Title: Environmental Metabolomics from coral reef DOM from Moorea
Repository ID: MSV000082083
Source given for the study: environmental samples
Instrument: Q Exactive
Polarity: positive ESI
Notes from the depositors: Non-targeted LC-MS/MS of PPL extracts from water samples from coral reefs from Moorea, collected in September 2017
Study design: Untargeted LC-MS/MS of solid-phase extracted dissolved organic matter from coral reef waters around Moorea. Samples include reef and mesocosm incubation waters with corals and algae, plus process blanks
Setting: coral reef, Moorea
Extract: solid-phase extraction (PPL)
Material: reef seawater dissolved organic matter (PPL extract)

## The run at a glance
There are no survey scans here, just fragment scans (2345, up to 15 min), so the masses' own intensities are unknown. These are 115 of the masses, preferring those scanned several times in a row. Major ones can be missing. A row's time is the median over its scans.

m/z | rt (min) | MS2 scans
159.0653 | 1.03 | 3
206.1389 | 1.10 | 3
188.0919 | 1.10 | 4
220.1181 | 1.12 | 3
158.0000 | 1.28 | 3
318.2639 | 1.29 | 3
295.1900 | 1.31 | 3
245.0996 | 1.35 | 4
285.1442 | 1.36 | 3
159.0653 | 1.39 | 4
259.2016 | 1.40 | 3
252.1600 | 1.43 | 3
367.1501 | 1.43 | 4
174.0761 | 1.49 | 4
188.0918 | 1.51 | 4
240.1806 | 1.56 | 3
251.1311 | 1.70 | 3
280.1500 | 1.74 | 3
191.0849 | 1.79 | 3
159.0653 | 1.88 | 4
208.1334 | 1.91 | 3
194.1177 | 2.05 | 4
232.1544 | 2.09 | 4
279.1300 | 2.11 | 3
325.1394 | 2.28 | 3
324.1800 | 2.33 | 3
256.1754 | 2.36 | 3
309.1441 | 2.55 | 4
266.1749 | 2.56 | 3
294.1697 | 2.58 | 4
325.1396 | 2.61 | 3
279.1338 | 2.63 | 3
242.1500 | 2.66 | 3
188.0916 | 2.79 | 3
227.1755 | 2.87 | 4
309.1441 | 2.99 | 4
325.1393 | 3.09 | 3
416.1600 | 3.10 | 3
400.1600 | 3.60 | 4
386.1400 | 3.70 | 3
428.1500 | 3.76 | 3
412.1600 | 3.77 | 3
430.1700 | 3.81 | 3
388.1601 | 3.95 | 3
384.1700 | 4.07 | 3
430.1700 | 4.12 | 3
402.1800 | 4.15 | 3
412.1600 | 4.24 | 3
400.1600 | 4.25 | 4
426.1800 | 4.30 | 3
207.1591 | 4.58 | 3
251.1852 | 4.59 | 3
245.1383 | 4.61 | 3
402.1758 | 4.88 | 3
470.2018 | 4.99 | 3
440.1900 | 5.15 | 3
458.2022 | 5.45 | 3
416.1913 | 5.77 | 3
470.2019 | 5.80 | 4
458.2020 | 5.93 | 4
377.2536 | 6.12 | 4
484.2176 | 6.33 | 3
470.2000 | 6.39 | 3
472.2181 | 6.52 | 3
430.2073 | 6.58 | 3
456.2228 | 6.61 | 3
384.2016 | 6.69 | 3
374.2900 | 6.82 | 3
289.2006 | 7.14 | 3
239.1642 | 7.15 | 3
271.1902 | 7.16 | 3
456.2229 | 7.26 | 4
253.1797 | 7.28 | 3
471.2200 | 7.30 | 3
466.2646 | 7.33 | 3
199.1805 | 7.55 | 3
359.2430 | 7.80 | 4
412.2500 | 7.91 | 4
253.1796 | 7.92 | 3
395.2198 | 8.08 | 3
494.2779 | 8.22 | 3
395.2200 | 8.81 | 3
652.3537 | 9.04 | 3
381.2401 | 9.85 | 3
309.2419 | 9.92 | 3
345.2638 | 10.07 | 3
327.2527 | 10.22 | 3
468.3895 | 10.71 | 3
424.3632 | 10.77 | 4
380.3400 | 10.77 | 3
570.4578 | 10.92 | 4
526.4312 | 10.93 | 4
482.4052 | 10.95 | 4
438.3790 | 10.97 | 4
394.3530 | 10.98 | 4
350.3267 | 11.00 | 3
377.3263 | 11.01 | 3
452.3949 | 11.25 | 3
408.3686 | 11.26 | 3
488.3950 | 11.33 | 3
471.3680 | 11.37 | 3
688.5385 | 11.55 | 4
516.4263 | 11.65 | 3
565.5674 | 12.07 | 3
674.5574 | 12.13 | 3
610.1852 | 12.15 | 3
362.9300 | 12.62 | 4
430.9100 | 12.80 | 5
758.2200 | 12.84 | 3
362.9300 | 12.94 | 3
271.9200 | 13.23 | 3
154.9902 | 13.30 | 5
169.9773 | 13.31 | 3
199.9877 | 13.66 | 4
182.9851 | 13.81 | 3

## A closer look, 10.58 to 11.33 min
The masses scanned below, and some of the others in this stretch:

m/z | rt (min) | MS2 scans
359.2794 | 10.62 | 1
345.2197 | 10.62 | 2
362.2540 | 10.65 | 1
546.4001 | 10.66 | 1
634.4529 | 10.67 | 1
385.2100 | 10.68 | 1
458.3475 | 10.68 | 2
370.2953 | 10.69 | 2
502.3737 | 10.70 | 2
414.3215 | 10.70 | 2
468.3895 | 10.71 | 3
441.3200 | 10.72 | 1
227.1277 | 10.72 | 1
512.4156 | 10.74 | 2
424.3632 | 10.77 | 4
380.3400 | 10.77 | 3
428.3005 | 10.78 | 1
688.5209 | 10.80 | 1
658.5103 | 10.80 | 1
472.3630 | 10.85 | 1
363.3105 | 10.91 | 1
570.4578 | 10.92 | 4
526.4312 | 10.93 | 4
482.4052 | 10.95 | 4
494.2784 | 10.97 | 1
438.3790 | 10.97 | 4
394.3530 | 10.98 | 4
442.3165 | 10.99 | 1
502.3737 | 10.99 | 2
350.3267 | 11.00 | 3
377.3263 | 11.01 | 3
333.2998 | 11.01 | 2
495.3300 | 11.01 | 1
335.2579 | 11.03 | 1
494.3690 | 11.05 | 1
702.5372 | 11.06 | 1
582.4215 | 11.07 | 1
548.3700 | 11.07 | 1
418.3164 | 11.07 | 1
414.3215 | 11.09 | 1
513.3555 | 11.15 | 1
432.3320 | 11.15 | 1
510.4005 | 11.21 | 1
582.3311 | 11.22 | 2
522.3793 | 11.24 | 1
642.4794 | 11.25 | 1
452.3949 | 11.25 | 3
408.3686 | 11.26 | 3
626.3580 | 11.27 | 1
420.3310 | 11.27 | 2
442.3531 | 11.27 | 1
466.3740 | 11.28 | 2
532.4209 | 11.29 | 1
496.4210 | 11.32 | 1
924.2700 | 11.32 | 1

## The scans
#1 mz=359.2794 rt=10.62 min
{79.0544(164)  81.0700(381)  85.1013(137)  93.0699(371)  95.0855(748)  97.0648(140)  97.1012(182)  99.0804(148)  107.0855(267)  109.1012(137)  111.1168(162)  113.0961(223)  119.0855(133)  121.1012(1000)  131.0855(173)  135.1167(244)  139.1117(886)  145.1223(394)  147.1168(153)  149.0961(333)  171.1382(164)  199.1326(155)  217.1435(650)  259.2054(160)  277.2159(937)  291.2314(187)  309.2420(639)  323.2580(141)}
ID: C20H39O5+; most likely C20H38O5 as [M+H]+. No structure assigned. (p = 0.92) Class: Fatty Acyls.

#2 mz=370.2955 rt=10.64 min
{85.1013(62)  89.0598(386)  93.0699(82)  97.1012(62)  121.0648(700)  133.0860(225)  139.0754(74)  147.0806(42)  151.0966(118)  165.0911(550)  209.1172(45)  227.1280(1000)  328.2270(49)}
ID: C21H40NO4+; most likely C21H36O4 as [M+NH4]+. No structure assigned. (p = 0.98). Class: Phenol ethers.
Chance of each structure for C21H36O4 [M+NH4]+: CCCCCCC(C)(C)c1ccc(OCCOCCOCCO)cc1 (0.29); something else (0.71)

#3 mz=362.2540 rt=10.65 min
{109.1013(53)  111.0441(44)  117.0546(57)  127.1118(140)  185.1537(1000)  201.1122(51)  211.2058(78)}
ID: C18H36NO6+; most likely C18H32O6 as [M+NH4]+. No structure assigned. (p = 0.97). Class: Fatty Acyls.
Chance of each structure for C18H32O6 [M+NH4]+: CCCCCCCC(=O)OCC(C)OC(=O)CCCCCC(=O)O (in silico) (0.12); something else (0.88)

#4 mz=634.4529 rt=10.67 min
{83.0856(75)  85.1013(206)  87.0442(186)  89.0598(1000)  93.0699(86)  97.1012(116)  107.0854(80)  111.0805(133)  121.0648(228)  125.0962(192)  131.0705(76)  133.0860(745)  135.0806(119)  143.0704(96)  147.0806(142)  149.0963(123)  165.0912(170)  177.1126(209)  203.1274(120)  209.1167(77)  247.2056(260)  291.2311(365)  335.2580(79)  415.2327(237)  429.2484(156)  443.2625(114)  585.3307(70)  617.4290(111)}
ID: C33H60O10, [M+NH4]+: Nonoxynol-9 or an isomer (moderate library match). c1cc(OCCOCCOCCOCCOCCOCCOCCOCCOCCO)ccc1CCCCCCCCC. Belongs to Phenol ethers.

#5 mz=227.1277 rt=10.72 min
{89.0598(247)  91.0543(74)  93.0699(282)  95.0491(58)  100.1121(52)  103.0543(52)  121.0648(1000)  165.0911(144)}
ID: Composition C12H19O4+; not identified further. (p = 1.00) Class: Phenol ethers. May be an in-source fragment.

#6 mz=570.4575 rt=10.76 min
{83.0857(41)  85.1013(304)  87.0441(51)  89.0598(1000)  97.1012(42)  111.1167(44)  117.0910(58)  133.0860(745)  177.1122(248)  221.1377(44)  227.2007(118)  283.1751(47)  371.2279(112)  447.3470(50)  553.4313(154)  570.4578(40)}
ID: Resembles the [M+NH4]+ spectrum of Polidocanol (CCCCCCCCCCCCOCCOCCOCCOCCOCCOCCOCCOCCOCCO, m/z 600.4681); the precursor differs by -CH2O. Likely C29H60O9, observed as [M+NH4]+. The formula is firmer than the structure.

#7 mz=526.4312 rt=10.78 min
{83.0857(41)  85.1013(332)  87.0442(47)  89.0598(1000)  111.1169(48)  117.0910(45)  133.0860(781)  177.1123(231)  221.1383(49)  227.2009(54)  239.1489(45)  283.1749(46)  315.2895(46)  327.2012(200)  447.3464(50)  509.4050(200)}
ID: C27H60NO8+; most likely C27H56O8 as [M+NH4]+. No structure assigned. (p = 0.96). Class: Organooxygen compounds.
Chance of each structure for C27H56O8 [M+NH4]+: CCCCCCCCCCCCCOCCOCCOCCOCCOCCOCCOCCO (0.19); CCCCCCCCCCCC(C)OCCOCCOCCOCCOCCOCCOCCO (in silico) (0.10); something else (0.71)

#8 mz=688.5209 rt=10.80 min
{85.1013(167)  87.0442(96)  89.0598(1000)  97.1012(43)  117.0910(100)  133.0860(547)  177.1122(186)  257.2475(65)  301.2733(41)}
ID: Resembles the [M+NH4]+ spectrum of Polidocanol (CCCCCCCCCCCCOCCOCCOCCOCCOCCOCCOCCOCCOCCO, m/z 600.4681); the precursor differs by +C4H8O2. Likely C34H70O12, observed as [M+NH4]+. Treat the relationship as a lead only.

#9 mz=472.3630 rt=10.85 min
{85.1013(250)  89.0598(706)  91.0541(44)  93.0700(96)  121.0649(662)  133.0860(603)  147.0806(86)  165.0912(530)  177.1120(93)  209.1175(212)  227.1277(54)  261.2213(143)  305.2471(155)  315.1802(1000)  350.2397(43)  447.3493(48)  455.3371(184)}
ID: Composition C26H50NO6+; not identified further. (p = 1.00) Class: Benzene and substituted derivatives.

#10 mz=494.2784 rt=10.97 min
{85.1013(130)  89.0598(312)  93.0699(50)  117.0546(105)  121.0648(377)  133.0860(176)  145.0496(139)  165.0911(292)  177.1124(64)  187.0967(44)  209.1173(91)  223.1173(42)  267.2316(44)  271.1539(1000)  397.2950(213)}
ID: C23H44NO8S+; most likely C23H40O8S as [M+NH4]+. No structure assigned. (p = 0.96)

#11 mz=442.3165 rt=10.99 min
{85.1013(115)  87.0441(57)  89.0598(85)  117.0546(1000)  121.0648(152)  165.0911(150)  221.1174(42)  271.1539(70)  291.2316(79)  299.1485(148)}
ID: Composition C24H44NO6+; not identified further. (p = 1.00) Class: Phenol ethers.

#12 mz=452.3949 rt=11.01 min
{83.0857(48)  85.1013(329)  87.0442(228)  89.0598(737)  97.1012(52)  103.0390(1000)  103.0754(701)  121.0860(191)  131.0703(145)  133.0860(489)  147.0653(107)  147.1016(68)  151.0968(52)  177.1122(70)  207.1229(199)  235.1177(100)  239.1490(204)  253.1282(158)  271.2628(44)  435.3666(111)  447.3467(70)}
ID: C24H54NO6+; most likely C24H50O6 as [M+NH4]+. No structure assigned. (p = 0.91).
Chance of each structure for C24H50O6 [M+NH4]+: CCCCCCCCCCCCCCOCCOCCOCCOCCOCCO (0.49); something else (0.51)

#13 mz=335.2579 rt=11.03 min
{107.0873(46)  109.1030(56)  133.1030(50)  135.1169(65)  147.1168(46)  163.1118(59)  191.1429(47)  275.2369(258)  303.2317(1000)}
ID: Composition C21H35O3+; not identified further. (p = 1.00)

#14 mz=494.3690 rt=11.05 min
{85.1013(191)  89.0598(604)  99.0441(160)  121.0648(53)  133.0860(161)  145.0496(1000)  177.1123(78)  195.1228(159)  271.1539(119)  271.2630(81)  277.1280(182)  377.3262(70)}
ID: C25H52NO8+; most likely C25H48O8 as [M+NH4]+. No structure assigned. (p = 1.00).
Chance of each structure for C25H48O8 [M+NH4]+: CCCCCCCCCCCCCOCCOCCOCCOCCOC(=O)CCC(=O)O (in silico) (0.22); something else (0.78)

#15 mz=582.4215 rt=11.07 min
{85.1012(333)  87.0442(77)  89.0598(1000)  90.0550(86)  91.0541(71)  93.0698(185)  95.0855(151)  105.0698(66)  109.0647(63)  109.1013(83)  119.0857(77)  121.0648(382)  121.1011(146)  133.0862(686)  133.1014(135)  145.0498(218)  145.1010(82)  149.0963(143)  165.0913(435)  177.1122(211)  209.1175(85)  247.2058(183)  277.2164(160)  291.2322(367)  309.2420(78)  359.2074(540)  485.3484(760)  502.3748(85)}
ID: C29H60NO10+; most likely C29H56O10 as [M+NH4]+. No structure assigned. A better scan would help confirm this. (p = 0.88).
Chance of each structure for C29H56O10 [M+NH4]+: CCCCCCCCCCCCCOCCOCCOCCOCCOCCOCCOC(=O)CCC(=O)O (in silico) (0.16); something else (0.84)

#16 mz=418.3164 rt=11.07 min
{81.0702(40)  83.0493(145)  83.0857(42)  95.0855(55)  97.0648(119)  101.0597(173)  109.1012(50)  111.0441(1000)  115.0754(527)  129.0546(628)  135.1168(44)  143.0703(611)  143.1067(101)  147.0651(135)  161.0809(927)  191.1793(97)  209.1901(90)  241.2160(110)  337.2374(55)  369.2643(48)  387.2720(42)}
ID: C22H44NO6+; most likely C22H40O6 as [M+NH4]+. No structure assigned. (p = 1.00) Class: Fatty Acyls.

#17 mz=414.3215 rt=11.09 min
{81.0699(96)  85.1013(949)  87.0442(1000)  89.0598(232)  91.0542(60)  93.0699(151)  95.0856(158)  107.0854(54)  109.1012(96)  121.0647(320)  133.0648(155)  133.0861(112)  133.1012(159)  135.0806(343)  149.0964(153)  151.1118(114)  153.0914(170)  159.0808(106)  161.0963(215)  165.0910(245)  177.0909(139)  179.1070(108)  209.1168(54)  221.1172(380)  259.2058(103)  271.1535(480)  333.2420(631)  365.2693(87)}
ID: C23H44NO5+; most likely C23H40O5 as [M+NH4]+. No structure assigned. (p = 0.94)

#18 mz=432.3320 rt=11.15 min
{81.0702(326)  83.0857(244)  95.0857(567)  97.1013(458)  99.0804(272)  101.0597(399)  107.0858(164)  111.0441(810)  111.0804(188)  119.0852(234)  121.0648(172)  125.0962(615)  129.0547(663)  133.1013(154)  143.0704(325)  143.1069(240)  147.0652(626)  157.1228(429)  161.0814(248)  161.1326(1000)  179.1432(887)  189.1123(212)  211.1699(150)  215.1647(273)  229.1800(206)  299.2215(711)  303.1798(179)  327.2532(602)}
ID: C23H46NO6+; most likely C23H42O6 as [M+NH4]+. No structure assigned. (p = 0.95)

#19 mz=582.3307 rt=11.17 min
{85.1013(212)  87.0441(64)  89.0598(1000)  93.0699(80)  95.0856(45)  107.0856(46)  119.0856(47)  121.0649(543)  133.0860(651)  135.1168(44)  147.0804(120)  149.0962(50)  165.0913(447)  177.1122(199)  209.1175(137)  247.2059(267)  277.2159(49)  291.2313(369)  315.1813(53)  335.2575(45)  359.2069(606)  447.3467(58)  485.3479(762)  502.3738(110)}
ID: C27H52NO10S+; most likely C27H48O10S as [M+NH4]+. No structure assigned. (p = 0.97). Class: Benzene and substituted derivatives.
Chance of each structure for C27H48O10S [M+NH4]+: CCCCCCCCCc1ccc(OCCOCCOCCOCCOCCOCCOS(=O)(=O)O)cc1 (0.12); CCCCCCC(C)(C)c1ccc(OCCOCCOCCOCCOCCOCCOS(=O)(=O)O)cc1 (in silico) (0.04); something else (0.84)

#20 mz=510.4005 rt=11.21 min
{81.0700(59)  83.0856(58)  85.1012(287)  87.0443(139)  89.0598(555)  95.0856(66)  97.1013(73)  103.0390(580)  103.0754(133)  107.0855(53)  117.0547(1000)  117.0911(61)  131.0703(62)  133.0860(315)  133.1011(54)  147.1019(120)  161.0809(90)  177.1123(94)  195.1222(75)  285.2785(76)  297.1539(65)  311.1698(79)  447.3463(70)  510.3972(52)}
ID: C26H56NO8+; most likely C26H52O8 as [M+NH4]+. No structure assigned. (p = 0.96).
Chance of each structure for C26H52O8 [M+NH4]+: CCCCCCCCCCCCCOCCOCCOCCOCCOCCOCC(=O)OC (0.16); CCCCCCCCCCCCOCCOCCOCCOCCOCCOCCC(=O)OC (0.04); something else (0.80)

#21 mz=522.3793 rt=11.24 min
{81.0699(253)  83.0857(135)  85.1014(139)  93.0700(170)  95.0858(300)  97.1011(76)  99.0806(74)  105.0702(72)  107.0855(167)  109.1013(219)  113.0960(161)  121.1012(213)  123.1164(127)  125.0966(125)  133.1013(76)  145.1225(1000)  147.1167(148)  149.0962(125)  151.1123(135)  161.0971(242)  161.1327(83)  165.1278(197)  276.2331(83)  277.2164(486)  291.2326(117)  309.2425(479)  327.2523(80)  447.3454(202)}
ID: Ion formula probably C30H52NO6+. (p = 0.89)

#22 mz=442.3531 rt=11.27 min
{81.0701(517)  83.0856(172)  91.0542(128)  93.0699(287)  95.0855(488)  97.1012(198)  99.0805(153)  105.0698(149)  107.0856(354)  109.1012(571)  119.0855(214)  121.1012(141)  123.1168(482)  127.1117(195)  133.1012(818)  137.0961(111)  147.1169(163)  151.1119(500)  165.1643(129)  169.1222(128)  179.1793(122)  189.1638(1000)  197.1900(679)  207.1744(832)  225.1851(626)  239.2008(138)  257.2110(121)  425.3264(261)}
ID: Composition C25H48NO5+; not identified further. (p = 1.00) Class: Fatty Acyls.

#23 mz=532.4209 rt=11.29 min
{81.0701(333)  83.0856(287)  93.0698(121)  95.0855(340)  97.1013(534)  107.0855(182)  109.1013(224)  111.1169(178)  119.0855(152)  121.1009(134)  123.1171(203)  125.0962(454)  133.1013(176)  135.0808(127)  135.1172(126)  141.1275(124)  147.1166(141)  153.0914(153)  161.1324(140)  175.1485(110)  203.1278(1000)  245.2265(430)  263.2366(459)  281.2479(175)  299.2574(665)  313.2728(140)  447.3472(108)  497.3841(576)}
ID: C29H58NO7+; most likely C29H54O7 as [M+NH4]+. No structure assigned. (p = 1.00) Class: Fatty Acyls.

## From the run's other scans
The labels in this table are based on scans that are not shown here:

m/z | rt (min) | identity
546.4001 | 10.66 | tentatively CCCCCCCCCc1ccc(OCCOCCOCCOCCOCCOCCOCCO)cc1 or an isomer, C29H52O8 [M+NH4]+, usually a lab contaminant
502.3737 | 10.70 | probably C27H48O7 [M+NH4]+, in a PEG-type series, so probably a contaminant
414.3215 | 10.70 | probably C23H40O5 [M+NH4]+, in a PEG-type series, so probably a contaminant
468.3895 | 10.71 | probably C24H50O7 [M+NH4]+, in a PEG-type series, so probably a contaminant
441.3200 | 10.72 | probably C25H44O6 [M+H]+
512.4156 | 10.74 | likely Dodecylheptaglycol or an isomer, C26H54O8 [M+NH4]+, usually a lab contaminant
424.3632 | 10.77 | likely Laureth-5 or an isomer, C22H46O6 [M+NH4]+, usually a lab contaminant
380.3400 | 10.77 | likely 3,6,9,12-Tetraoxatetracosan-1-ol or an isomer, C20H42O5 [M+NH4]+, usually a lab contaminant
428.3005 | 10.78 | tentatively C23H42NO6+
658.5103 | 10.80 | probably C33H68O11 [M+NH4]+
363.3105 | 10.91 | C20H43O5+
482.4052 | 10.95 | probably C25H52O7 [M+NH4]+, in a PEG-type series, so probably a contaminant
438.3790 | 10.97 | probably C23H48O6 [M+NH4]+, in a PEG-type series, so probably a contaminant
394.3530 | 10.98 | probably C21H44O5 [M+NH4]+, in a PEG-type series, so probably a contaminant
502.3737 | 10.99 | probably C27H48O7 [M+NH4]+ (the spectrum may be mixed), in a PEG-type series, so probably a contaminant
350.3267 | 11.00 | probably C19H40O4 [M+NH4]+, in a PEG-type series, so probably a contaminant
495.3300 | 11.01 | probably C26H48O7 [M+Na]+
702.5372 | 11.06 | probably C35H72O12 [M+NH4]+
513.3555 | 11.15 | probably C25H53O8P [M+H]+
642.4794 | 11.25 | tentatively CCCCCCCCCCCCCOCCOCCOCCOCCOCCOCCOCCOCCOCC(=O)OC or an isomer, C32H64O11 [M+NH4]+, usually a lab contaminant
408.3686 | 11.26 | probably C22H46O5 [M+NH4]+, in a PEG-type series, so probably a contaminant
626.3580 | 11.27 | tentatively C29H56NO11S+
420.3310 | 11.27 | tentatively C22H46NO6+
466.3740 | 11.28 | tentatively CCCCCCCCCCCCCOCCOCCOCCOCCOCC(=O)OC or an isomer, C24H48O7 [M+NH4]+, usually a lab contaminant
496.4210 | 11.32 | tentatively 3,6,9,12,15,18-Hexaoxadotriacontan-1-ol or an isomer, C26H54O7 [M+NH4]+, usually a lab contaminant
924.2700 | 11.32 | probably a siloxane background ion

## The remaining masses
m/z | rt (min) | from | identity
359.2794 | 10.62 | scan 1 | probably C20H38O5 [M+H]+
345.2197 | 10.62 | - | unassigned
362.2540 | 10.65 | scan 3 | probably C18H32O6 [M+NH4]+
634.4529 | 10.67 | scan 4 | tentatively Nonoxynol-9 or an isomer, C33H60O10 [M+NH4]+, usually a lab contaminant
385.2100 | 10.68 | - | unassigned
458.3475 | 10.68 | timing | probably [M+NH4]+ of the molecule that gives 441.3200 (C25H44O6)
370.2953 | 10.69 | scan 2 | probably C21H36O4 [M+NH4]+, in a PEG-type series, so probably a contaminant
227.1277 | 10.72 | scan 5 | C12H19O4+
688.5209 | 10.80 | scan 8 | probably C34H70O12 [M+NH4]+, in a PEG-type series, so probably a contaminant
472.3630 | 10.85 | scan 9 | C26H50NO6+
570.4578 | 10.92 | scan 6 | probably C29H60O9 [M+NH4]+, in a PEG-type series, so probably a contaminant
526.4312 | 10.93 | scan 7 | probably C27H56O8 [M+NH4]+, in a PEG-type series, so probably a contaminant
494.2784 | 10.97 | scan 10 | probably C23H40O8S [M+NH4]+
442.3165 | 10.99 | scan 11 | C24H44NO6+
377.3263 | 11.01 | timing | probably [M+H]+ of the molecule that gives 394.3530 (C21H44O5), in a PEG-type series, so probably a contaminant
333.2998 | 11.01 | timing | probably [M+H]+ of the molecule that gives 350.3267 (C19H40O4), in a PEG-type series, so probably a contaminant
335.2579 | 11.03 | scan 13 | C21H35O3+
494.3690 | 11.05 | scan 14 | probably C25H48O8 [M+NH4]+
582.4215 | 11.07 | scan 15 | probably C29H56O10 [M+NH4]+
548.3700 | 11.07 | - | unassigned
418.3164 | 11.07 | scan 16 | probably C22H40O6 [M+NH4]+
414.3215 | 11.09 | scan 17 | probably C23H40O5 [M+NH4]+, in a PEG-type series, so probably a contaminant
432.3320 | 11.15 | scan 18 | probably C23H42O6 [M+NH4]+
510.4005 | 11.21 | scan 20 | probably C26H52O8 [M+NH4]+, in a PEG-type series, so probably a contaminant
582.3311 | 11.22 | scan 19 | probably C27H48O10S [M+NH4]+
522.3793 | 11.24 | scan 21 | tentatively C30H52NO6+
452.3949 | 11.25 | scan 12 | probably C24H50O6 [M+NH4]+, in a PEG-type series, so probably a contaminant
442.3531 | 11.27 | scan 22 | C25H48NO5+
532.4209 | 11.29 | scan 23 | probably C29H54O7 [M+NH4]+

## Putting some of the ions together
- At 10.72 min, 2 masses probably come from one molecule, C25H44O6: 441.3200 [M+H]+ and 458.3475 [M+NH4]+.
- At 10.98 min, 2 masses probably come from one molecule, C21H44O5, in a PEG-type series, so probably a contaminant: 394.3530 [M+NH4]+ and 377.3263 [M+H]+.
- At 11.00 min, 2 masses probably come from one molecule, C19H40O4, in a PEG-type series, so probably a contaminant: 350.3267 [M+NH4]+ and 333.2998 [M+H]+.